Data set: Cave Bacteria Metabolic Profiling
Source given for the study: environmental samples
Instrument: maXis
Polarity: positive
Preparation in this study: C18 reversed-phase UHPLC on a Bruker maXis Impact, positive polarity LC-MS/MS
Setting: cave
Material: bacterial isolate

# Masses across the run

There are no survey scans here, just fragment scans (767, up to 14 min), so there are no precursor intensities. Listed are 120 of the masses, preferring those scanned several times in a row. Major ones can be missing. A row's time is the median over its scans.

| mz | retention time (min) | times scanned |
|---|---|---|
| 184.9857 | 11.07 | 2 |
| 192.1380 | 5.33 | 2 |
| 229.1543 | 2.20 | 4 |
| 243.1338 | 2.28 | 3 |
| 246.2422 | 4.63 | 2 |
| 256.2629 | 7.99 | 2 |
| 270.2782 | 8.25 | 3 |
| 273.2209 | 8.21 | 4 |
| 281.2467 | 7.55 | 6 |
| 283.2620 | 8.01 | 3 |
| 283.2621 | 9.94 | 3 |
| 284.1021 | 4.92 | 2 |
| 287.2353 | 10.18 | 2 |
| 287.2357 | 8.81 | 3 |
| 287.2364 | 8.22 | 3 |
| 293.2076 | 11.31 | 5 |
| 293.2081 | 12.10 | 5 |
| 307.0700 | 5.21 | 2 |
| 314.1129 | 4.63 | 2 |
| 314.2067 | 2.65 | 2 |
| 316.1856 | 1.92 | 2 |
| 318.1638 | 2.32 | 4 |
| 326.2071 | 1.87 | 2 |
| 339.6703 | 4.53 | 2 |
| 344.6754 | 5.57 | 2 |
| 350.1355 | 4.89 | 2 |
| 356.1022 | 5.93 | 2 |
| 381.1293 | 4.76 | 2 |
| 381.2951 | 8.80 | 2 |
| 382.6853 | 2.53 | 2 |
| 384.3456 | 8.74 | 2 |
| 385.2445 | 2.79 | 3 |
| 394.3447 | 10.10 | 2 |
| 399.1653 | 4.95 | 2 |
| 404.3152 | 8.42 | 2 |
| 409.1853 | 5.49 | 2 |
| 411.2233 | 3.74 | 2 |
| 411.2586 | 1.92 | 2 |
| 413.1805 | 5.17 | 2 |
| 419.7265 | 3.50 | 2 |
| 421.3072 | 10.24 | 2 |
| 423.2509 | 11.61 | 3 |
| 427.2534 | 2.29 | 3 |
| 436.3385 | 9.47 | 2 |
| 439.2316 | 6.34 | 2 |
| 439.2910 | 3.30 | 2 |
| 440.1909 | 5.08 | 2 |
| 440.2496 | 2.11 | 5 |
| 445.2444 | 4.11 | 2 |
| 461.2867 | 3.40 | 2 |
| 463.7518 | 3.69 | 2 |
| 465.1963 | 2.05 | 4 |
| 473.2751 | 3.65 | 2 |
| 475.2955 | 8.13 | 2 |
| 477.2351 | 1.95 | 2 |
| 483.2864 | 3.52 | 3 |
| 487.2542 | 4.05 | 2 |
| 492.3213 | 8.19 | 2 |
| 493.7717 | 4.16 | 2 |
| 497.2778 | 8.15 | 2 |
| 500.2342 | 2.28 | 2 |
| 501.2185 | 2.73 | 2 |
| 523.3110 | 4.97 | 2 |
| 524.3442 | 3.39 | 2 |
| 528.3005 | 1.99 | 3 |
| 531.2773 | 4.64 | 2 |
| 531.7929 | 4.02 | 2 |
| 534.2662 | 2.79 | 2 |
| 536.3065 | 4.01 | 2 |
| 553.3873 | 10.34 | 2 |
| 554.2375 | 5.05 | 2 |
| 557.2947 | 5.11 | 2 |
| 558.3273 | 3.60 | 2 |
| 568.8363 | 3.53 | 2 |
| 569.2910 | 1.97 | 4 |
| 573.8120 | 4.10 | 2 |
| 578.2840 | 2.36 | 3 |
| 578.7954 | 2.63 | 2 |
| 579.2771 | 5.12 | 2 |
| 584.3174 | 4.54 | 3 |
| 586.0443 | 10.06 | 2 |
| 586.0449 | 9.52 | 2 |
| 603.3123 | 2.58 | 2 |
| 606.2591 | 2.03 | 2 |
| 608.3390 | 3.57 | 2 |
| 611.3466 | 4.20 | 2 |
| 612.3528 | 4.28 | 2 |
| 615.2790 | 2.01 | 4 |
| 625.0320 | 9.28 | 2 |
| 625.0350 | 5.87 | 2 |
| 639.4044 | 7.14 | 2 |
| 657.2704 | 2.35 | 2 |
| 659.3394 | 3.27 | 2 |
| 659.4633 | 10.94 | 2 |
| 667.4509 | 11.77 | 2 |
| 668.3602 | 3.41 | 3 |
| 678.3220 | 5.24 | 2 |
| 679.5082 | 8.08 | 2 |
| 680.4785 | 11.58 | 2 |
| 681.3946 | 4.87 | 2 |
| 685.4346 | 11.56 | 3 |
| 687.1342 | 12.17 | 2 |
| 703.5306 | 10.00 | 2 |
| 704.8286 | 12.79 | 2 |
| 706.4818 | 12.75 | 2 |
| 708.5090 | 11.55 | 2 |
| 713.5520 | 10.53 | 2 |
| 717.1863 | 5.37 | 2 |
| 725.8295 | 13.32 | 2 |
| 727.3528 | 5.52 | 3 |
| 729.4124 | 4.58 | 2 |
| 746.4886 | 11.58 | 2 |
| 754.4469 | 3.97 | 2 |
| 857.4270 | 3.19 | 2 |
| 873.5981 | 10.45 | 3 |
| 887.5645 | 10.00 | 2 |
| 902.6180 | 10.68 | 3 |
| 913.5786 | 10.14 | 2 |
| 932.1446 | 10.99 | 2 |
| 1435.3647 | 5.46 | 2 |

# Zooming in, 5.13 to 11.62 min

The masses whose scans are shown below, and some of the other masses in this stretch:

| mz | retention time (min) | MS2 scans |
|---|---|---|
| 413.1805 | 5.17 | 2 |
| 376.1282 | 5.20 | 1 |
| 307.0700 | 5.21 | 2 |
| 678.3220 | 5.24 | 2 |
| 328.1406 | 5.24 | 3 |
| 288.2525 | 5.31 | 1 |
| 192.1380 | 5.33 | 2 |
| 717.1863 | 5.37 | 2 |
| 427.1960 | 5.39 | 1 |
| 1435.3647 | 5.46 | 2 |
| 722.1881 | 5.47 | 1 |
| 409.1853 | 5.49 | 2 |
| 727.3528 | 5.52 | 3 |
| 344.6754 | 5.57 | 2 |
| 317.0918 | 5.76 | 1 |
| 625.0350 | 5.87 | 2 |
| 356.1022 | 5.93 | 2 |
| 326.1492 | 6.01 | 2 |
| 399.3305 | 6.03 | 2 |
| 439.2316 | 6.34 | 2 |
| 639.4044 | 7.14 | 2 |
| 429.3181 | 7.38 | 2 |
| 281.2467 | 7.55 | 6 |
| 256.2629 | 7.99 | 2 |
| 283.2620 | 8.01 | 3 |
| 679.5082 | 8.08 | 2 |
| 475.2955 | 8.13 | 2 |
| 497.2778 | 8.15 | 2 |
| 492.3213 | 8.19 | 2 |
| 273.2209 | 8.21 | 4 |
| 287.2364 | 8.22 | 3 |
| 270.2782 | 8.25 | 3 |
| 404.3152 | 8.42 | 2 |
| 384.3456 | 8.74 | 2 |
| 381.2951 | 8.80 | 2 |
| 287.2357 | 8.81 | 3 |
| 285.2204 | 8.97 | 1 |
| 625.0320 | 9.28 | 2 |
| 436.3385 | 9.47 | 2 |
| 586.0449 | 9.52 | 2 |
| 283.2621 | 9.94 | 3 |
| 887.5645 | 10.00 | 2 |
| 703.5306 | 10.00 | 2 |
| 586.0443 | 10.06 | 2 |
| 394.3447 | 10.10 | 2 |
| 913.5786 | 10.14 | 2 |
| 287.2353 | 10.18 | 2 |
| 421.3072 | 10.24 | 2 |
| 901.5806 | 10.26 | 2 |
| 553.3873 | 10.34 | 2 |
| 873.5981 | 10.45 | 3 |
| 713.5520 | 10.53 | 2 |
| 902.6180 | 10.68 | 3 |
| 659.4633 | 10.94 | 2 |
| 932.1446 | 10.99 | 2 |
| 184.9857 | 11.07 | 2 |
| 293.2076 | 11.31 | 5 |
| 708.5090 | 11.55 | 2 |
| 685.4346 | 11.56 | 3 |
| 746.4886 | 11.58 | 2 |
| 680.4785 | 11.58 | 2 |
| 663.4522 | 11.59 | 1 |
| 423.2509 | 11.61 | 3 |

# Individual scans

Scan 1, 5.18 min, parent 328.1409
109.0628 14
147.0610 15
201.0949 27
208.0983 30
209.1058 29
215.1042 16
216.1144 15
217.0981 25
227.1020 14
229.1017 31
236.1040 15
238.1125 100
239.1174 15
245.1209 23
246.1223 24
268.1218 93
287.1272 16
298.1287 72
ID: Mass differences fit CH2O to 298.1287, C2H4O2 to 268.1218. Formula: undetermined. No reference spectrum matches.

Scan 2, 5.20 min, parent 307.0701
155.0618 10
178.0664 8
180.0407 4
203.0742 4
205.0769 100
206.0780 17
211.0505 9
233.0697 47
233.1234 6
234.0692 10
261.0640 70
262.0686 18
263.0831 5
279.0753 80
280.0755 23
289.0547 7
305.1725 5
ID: Likely formula C17H10N2O4 ([M+H]+, ion C17H11N2O4+). Likely class: Harmala alkaloids.
Annotated peaks: 279.0753 C16H11N2O3+ (CO lost) | 263.0831 C16H11N2O2+ (CO2 lost) | 261.0640 C16H9N2O2+ (CH2O2 lost) | 233.0697 C15H9N2O+ (C2H2O3 lost) | 211.0505 C12H7N2O2+ (C5H4O2 lost) | 205.0769 C14H9N2+ (C3H2O4 lost) | 178.0664 C13H8N+ (C4H3NO4 lost) | 155.0618 C10H7N2+ (C7H4O4 lost)
Structure candidates for C17H10N2O4 [M+H]+, most likely first: O=C(O)c1cc2c([nH]c3ccccc32)c(C(=O)c2ccco2)n1 (in silico), p=0.14 | O=Cc1ccc(-c2nc(C(=O)O)cc3c2[nH]c2ccccc23)o1 (in silico), p=0.03 | something else, p=0.83

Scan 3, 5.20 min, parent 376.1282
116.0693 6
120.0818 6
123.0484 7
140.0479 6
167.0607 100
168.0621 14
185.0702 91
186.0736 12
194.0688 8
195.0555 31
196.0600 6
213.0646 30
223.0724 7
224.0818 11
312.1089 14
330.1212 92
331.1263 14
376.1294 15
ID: Likely formula C21H17N3O4 ([M+H]+, ion C21H18N3O4+).
Annotated peaks: 376.1294 precursor | 330.1212 C20H16N3O2+ (CH2O2 lost) | 224.0818 C13H10N3O+ (C8H8O3 lost) | 223.0724 C10H11N2O4+ (C11H7N lost) | 213.0646 C12H9N2O2+ (C9H9NO2 lost) | 195.0555 C12H7N2O+ (C9H11NO3 lost) | 185.0702 C11H9N2O+ (C10H9NO3 lost) | 167.0607 C11H7N2+ | 140.0479 C10H6N+ | 120.0818 C8H10N+ | 116.0693 C5H10NO2+
Structure candidates for C21H17N3O4 [M+H]+, most likely first: O=C(NC(Cc1ccc(O)cc1)C(=O)O)c1cc2c(cn1)[nH]c1ccccc12, p=0.17 | O=C(NC(Cc1ccc(O)cc1)C(=O)O)c1nccc2c1[nH]c1ccccc12 (in silico), p=0.16 | something else, p=0.67

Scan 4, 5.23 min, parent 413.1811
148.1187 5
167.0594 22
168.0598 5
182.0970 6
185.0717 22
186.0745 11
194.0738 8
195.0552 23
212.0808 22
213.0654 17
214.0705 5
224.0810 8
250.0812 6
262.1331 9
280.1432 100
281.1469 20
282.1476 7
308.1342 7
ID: Likely formula C21H24N4O5 ([M+H]+, ion C21H25N4O5+). Likely class: Carboxylic acids and derivatives.
Annotated peaks: 280.1432 C17H18N3O+ (C4H7NO4 lost) | 262.1331 C17H16N3+ (C4H9NO5 lost) | 250.0812 C11H12N3O4+ (C10H13NO lost) | 224.0810 C13H10N3O+ (C8H15NO4 lost) | 213.0654 C12H9N2O2+ | 212.0808 C12H10N3O+ | 195.0552 C12H7N2O+ | 185.0717 C11H9N2O+ | 182.0970 C13H12N+ | 167.0594 C11H7N2+

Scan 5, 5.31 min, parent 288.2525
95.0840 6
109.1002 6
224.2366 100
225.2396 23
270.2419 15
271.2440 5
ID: Likely formula C16H33NO3 ([M+H]+, ion C16H34NO3+).
Annotated peaks: 270.2419 C16H32NO2+ (H2O lost) | 224.2366 C15H30N+ (CH2O2 + H2O lost) | 109.1002 C8H13+ | 95.0840 C7H11+
Structure candidates for C16H33NO3 [M+H]+, most likely first: CCCCCCCCCCCCCC(O)C(N)C(=O)O (in silico), p=0.08 | NC(CCCCCCCCCCCCCCO)C(=O)O (in silico), p=0.05 | something else, p=0.87

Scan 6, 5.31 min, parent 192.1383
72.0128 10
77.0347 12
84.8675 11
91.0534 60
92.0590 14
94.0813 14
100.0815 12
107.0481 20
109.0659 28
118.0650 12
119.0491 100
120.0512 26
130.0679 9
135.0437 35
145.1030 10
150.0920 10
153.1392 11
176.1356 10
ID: Likely formula C12H17NO ([M+H]+, ion C12H18NO+).
Annotated peaks: 150.0920 C9H12NO+ (C3H6 lost) | 145.1030 C11H13+ (CH5NO lost) | 119.0491 C8H7O+ (C4H11N lost) | 118.0650 C8H8N+ (C4H10O lost) | 109.0659 C7H9O+ (C5H9N lost) | 107.0481 C7H7O+ (C5H11N lost) | 91.0534 C7H7+ (C5H11NO lost)
Structure candidates for C12H17NO [M+H]+, most likely first: DEET, CCN(CC)C(=O)c1cccc(C)c1, p=0.11 | N,N-diethyl-4-methylbenzamide, CCN(CC)C(=O)c1ccc(C)cc1, p=0.06 | something else, p=0.83

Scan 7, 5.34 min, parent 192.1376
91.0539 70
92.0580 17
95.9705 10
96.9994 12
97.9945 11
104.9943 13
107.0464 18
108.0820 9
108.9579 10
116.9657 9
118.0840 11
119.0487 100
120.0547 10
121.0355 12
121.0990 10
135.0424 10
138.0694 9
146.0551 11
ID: Ion formula C12H18NO+; adduct and structure open. Likely class: Benzene and substituted derivatives.
Annotated peaks: 119.0487 C8H7O+ (C4H11N lost) | 108.0820 C7H10N+ (C5H8O lost) | 91.0539 C7H7+ (C5H11NO lost)

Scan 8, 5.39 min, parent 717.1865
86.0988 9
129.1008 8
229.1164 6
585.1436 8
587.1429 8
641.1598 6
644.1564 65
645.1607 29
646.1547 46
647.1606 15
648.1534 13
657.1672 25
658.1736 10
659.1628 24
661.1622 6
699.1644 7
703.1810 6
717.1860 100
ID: Mass differences fit C2H4O2 to 657.1672, C5H8O4 to 585.1436. Formula: undetermined. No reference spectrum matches.

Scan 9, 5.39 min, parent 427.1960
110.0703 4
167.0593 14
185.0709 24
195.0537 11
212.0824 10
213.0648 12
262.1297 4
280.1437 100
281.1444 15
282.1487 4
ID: Likely formula C22H26N4O5 ([M+H]+, ion C22H27N4O5+). Likely class: Carboxylic acids and derivatives.
Annotated peaks: 280.1437 C17H18N3O+ (C5H9NO4 lost) | 213.0648 C12H9N2O2+ | 212.0824 C12H10N3O+ | 185.0709 C11H9N2O+ | 167.0593 C11H7N2+ | 110.0703 C5H8N3+

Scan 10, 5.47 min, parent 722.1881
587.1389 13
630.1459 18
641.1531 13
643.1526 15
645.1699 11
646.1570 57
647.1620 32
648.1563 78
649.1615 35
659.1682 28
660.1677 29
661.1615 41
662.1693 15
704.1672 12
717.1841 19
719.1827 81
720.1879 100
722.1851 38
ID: Mass differences fit C2H4O2 to 662.1693, C2H5NO2 to 647.1620. Formula: undetermined. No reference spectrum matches.

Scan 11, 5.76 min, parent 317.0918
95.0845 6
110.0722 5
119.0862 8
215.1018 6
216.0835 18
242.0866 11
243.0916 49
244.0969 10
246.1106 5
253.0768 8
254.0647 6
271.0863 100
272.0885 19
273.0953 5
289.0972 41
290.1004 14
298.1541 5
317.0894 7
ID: Likely formula C19H12N2O3 ([M+H]+, ion C19H13N2O3+).
Annotated peaks: 317.0894 precursor | 289.0972 C18H13N2O2+ (CO lost) | 271.0863 C18H11N2O+ (CH2O2 lost) | 243.0916 C17H11N2+ (C2H2O3 lost) | 216.0835 C16H10N+ (C3H3NO3 lost)
Structure candidates for C19H12N2O3 [M+H]+, most likely first: 1-benzoyl-9H-pyrido[3,4-b]indole-3-carboxylic acid, O=C(O)c1cc2c([nH]c3ccccc32)c(C(=O)c2ccccc2)n1, p=0.16 | something else, p=0.84

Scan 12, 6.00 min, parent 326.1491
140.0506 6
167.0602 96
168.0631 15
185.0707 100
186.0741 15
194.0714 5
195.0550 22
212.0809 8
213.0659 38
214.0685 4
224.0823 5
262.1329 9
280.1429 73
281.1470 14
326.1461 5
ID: Likely formula C18H19N3O3 ([M+H]+, ion C18H20N3O3+).
Annotated peaks: 280.1429 C17H18N3O+ (CH2O2 lost) | 262.1329 C17H16N3+ (CH2O2 + H2O lost) | 224.0823 C13H10N3O+ (C5H10O2 lost) | 213.0659 C12H9N2O2+ (C6H11NO lost) | 212.0809 C12H10N3O+ (C6H10O2 lost) | 195.0550 C12H7N2O+ (C6H13NO2 lost) | 194.0714 C12H8N3+ (C6H12O3 lost) | 185.0707 C11H9N2O+ (C7H11NO2 lost) | 167.0602 C11H7N2+ (C7H13NO3 lost) | 140.0506 C10H6N+ (C8H14N2O3 lost)
Structure candidates for C18H19N3O3 [M+H]+, most likely first: CCC(C)C(NC(=O)c1cc2c(cn1)[nH]c1ccccc12)C(=O)O, p=0.12 | CCC(C)C(NC(=O)c1nccc2c1[nH]c1ccccc12)C(=O)O (in silico), p=0.09 | CC(C)CC(NC(=O)c1cc2c(cn1)[nH]c1ccccc12)C(=O)O, p=0.05 | something else, p=0.74

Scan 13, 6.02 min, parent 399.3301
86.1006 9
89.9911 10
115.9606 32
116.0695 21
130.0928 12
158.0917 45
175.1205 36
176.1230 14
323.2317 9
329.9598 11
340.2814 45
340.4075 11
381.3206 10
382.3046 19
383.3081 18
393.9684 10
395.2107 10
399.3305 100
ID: Best ion formula, uncertain: C21H43N4O3+.

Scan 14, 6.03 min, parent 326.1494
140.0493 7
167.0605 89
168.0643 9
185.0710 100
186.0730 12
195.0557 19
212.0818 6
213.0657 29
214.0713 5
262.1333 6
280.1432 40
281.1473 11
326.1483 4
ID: Likely formula C18H19N3O3 ([M+H]+, ion C18H20N3O3+).
Annotated peaks: 326.1483 precursor | 280.1432 C17H18N3O+ (CH2O2 lost) | 262.1333 C17H16N3+ (CH2O2 + H2O lost) | 213.0657 C12H9N2O2+ (C6H11NO lost) | 212.0818 C12H10N3O+ (C6H10O2 lost) | 195.0557 C12H7N2O+ (C6H13NO2 lost) | 185.0710 C11H9N2O+ (C7H11NO2 lost) | 167.0605 C11H7N2+ (C7H13NO3 lost) | 140.0493 C10H6N+ (C8H14N2O3 lost)
Structure candidates for C18H19N3O3 [M+H]+, most likely first: CCC(C)C(NC(=O)c1cc2c(cn1)[nH]c1ccccc12)C(=O)O, p=0.12 | CCC(C)C(NC(=O)c1nccc2c1[nH]c1ccccc12)C(=O)O (in silico), p=0.09 | CC(C)CC(NC(=O)c1cc2c(cn1)[nH]c1ccccc12)C(=O)O, p=0.05 | something else, p=0.74

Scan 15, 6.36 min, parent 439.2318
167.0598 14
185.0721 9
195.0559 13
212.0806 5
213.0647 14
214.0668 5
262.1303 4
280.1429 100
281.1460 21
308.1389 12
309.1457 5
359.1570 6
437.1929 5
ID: Likely formula C24H30N4O4 ([M+H]+, ion C24H31N4O4+).
Annotated peaks: 309.1457 C20H21O3+ (C4H10N4O lost) | 308.1389 C18H18N3O2+ (C6H13NO2 lost) | 280.1429 C17H18N3O+ (C7H13NO3 lost) | 213.0647 C12H9N2O2+ | 212.0806 C12H10N3O+ | 195.0559 C12H7N2O+ | 185.0721 C11H9N2O+ | 167.0598 C11H7N2+

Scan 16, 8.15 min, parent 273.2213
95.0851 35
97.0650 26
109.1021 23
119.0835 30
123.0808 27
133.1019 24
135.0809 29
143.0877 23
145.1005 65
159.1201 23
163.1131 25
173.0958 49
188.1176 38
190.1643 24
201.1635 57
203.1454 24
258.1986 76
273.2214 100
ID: Ion formula C19H29O+; adduct and structure open.
Annotated peaks: 273.2214 precursor | 203.1454 C14H19O+ (C5H10 lost) | 201.1635 C15H21+ (C4H8O lost) | 173.0958 C12H13O+ (C7H16 lost) | 163.1131 C11H15O+ (C8H14 lost) | 145.1005 C11H13+ (C8H16O lost) | 135.0809 C9H11O+ (C10H18 lost) | 133.1019 C10H13+ (C9H16O lost) | 123.0808 C8H11O+ (C11H18 lost) | 109.1021 C8H13+ (C11H16O lost) | 97.0650 C6H9O+ (C13H20 lost) | 95.0851 C7H11+ (C12H18O lost)

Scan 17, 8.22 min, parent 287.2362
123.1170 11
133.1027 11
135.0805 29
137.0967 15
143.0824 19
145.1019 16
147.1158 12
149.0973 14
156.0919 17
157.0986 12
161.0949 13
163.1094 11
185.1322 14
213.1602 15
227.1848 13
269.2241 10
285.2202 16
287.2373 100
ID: Ion formula C20H31O+; adduct and structure open.
Annotated peaks: 287.2373 precursor | 269.2241 C20H29+ (H2O lost) | 185.1322 C14H17+ (C6H14O lost) | 161.0949 C11H13O+ (C9H18 lost) | 149.0973 C10H13O+ (C10H18 lost) | 147.1158 C11H15+ (C9H16O lost) | 145.1019 C11H13+ (C9H18O lost) | 137.0967 C9H13O+ (C11H18 lost) | 135.0805 C9H11O+ (C11H20 lost) | 133.1027 C10H13+ (C10H18O lost) | 123.1170 C9H15+ (C11H16O lost)
Structure candidates for C20H30O [M+H]+, most likely first: CC(=O)C1=C2CC(C)=CC3C(C(C)C)CCC3(C)C2CC1, p=0.07 | CC1=CCC2C(C(C)C)CCC2(C)CC2=C(C)C(=O)CC12, p=0.04 | something else, p=0.89

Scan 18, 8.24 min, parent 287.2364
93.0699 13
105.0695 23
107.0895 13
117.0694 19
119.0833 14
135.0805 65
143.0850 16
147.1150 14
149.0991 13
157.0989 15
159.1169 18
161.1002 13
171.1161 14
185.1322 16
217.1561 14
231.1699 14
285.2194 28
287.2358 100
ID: Ion formula C20H31O+; adduct and structure open.
Annotated peaks: 287.2358 precursor | 185.1322 C14H17+ (C6H14O lost) | 171.1161 C13H15+ (C7H16O lost) | 159.1169 C12H15+ (C8H16O lost) | 147.1150 C11H15+ (C9H16O lost) | 143.0850 C11H11+ (C9H20O lost) | 135.0805 C9H11O+ (C11H20 lost) | 117.0694 C9H9+ (C11H22O lost) | 105.0695 C8H9+ (C12H22O lost) | 93.0699 C7H9+ (C13H22O lost)

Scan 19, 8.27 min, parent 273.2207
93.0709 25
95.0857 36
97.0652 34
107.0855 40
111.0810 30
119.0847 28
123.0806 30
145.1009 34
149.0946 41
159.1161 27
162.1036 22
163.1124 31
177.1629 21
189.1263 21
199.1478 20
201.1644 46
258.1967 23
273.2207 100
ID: Likely formula C19H28O ([M+H]+, ion C19H29O+).
Annotated peaks: 273.2207 precursor | 201.1644 C15H21+ (C4H8O lost) | 199.1478 C15H19+ (C4H10O lost) | 189.1263 C13H17O+ (C6H12 lost) | 177.1629 C13H21+ (C6H8O lost) | 163.1124 C11H15O+ (C8H14 lost) | 159.1161 C12H15+ (C7H14O lost) | 149.0946 C10H13O+ (C9H16 lost) | 145.1009 C11H13+ (C8H16O lost) | 123.0806 C8H11O+ (C11H18 lost) | 119.0847 C9H11+ (C10H18O lost) | 111.0810 C7H11O+ (C12H18 lost) | 107.0855 C8H11+ (C11H18O lost) | 97.0652 C6H9O+ (C13H20 lost) | 95.0857 C7H11+ (C12H18O lost) | 93.0709 C7H9+ (C12H20O lost)

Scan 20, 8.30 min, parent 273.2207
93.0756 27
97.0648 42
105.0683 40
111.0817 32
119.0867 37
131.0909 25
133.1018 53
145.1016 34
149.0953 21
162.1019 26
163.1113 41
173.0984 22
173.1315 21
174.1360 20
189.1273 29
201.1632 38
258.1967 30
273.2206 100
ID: Ion formula C19H29O+; adduct and structure open.
Annotated peaks: 273.2206 precursor | 201.1632 C15H21+ (C4H8O lost) | 189.1273 C13H17O+ (C6H12 lost) | 173.1315 C13H17+ (C6H12O lost) | 163.1113 C11H15O+ (C8H14 lost) | 149.0953 C10H13O+ (C9H16 lost) | 145.1016 C11H13+ (C8H16O lost) | 133.1018 C10H13+ (C9H16O lost) | 119.0867 C9H11+ (C10H18O lost) | 111.0817 C7H11O+ (C12H18 lost) | 105.0683 C8H9+ (C11H20O lost) | 97.0648 C6H9O+ (C13H20 lost)

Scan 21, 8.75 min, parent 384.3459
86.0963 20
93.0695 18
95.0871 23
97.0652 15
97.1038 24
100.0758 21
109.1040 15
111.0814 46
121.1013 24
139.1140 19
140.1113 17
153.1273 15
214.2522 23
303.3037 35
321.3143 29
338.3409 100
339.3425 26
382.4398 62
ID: Ion formula C23H46NO3+; adduct and structure open.
Annotated peaks: 338.3409 C22H44NO+ (CH2O2 lost) | 321.3143 C22H41O+ (CH5NO2 lost) | 303.3037 C22H39+ | 214.2522 C14H32N+ (C9H14O3 lost) | 153.1273 C10H17O+ | 121.1013 C9H13+ | 111.0814 C7H11O+ | 100.0758 C5H10NO+ | 97.0652 C6H9O+ | 95.0871 C7H11+ | 93.0695 C7H9+ | 86.0963 C5H12N+

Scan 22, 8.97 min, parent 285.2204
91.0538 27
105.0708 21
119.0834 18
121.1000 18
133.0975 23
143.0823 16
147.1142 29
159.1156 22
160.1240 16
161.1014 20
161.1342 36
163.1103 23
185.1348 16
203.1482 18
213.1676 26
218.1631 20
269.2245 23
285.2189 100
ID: Best ion formula, uncertain: C20H29O+.

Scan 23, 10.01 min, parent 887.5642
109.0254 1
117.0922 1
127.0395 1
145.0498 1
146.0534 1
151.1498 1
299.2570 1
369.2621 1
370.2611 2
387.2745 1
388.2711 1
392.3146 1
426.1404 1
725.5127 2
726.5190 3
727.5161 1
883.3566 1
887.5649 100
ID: Mass differences fit C6H10O5 to 725.5127. Fragments with one fitting formula: 151.1498 C11H19+. Formula: undetermined. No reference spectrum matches.

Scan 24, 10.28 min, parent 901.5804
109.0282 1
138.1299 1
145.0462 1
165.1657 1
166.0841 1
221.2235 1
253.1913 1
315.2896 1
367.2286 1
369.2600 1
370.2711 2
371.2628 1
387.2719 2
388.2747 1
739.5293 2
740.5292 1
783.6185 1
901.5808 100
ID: Mass differences fit C6H10O5 to 739.5293. Fragments with one fitting formula: 165.1657 C12H21+. Formula: undetermined. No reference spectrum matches.

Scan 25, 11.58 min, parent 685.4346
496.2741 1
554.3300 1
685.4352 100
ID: Ion formula C42H63NaO4P+; adduct and structure open. Another ion of the same compound would help confirm this.

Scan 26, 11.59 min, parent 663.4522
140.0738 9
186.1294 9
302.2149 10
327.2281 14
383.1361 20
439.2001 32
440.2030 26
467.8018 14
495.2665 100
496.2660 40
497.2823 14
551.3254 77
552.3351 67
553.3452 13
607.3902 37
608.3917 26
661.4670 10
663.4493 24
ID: Formula C42H63O4P, ion [M+H]+. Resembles Tris(2,4-di-tert-butylphenyl)phosphate (CC(C)(C)c1ccc(OP(=O)(Oc2ccc(C(C)(C)C)cc2C(C)(C)C)Oc2ccc(C(C)(C)C)cc2C(C)(C)C)c(C(C)(C)C)c1) but not peak for peak; possibly an isomer. Compound class: Organic phosphoric acids and derivatives.
Annotated peaks: 663.4493 precursor | 607.3902 C38H56O4P+ (C4H8 lost) | 551.3254 C34H48O4P+ (C8H16 lost) | 495.2665 C30H40O4P+ (C12H24 lost) | 439.2001 C26H32O4P+

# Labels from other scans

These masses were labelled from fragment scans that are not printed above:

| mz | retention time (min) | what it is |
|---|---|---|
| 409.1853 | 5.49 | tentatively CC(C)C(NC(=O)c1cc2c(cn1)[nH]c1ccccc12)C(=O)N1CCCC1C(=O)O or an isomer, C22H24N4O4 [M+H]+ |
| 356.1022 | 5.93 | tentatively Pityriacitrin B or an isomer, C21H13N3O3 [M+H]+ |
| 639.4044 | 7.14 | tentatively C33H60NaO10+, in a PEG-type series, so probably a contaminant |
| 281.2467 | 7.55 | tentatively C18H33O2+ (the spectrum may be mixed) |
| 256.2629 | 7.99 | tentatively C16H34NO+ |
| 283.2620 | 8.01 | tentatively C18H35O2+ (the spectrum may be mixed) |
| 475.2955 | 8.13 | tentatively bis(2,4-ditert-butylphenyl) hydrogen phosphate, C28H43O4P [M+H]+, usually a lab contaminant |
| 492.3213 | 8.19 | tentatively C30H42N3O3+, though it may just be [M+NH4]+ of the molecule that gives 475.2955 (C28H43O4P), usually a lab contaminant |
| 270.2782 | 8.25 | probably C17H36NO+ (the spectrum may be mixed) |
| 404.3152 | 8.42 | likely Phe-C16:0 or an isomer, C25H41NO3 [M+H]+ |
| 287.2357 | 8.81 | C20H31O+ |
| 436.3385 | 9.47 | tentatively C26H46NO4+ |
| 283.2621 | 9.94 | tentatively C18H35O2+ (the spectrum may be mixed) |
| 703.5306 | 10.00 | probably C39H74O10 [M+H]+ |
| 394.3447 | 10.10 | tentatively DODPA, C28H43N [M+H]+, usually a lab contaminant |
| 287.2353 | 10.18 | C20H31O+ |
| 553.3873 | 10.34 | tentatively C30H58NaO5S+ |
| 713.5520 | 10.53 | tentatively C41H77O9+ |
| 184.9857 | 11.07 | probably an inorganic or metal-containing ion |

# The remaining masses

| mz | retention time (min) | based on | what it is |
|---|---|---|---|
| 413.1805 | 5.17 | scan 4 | probably C21H24N4O5 [M+H]+ |
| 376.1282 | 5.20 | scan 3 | probably C21H17N3O4 [M+H]+ |
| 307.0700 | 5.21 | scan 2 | probably C17H10N2O4 [M+H]+ |
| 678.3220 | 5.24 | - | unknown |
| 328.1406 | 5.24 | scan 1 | unknown |
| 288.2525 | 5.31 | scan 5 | probably C16H33NO3 [M+H]+ |
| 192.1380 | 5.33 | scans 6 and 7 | probably C12H17NO [M+H]+ |
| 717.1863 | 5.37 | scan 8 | unknown |
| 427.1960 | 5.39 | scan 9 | probably C22H26N4O5 [M+H]+ |
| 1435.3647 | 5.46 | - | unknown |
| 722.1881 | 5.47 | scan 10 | unknown |
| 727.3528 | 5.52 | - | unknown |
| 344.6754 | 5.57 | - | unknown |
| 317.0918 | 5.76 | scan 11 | probably C19H12N2O3 [M+H]+ |
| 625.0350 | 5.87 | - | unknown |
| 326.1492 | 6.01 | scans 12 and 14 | probably C18H19N3O3 [M+H]+ |
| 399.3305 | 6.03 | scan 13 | tentatively C21H43N4O3+ |
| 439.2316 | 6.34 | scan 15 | probably C24H30N4O4 [M+H]+ |
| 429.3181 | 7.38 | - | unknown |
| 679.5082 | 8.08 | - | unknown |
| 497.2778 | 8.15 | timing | probably [M+Na]+ of the molecule that gives 475.2955 (C28H43O4P), usually a lab contaminant |
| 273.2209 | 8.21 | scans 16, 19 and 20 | probably C19H28O [M+H]+ |
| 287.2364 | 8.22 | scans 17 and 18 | C20H31O+ |
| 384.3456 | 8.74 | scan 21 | C23H46NO3+ |
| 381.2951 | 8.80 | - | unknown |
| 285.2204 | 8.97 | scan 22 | tentatively C20H29O+ |
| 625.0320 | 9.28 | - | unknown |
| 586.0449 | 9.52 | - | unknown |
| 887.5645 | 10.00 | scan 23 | unknown |
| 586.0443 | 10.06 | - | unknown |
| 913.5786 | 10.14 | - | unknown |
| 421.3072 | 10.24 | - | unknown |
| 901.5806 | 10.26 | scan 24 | unknown |
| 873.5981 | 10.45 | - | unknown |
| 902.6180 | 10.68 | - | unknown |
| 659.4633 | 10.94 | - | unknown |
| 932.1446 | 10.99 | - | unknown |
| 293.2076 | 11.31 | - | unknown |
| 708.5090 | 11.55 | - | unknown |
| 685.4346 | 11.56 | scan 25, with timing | probably [M+Na]+ of the molecule that gives 663.4522 (tentatively Tris(2,4-di-tert-butylphenyl)phosphate or an isomer), usually a lab contaminant |
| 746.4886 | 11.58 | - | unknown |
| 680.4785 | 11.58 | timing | probably [M+NH4]+ of the molecule that gives 663.4522 (tentatively Tris(2,4-di-tert-butylphenyl)phosphate or an isomer), usually a lab contaminant |
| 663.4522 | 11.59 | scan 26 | tentatively Tris(2,4-di-tert-butylphenyl)phosphate or an isomer, C42H63O4P [M+H]+, usually a lab contaminant |
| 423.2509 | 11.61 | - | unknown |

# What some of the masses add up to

- At 8.13 min, 2 masses probably come from one molecule, tentatively bis(2,4-ditert-butylphenyl) hydrogen phosphate (C28H43O4P), usually a lab contaminant: 475.2955 [M+H]+ and 497.2778 [M+Na]+.
- At 11.59 min, 3 masses probably come from one molecule, tentatively Tris(2,4-di-tert-butylphenyl)phosphate or an isomer (C42H63O4P), usually a lab contaminant: 663.4522 [M+H]+, 685.4346 [M+Na]+ and 680.4785 [M+NH4]+.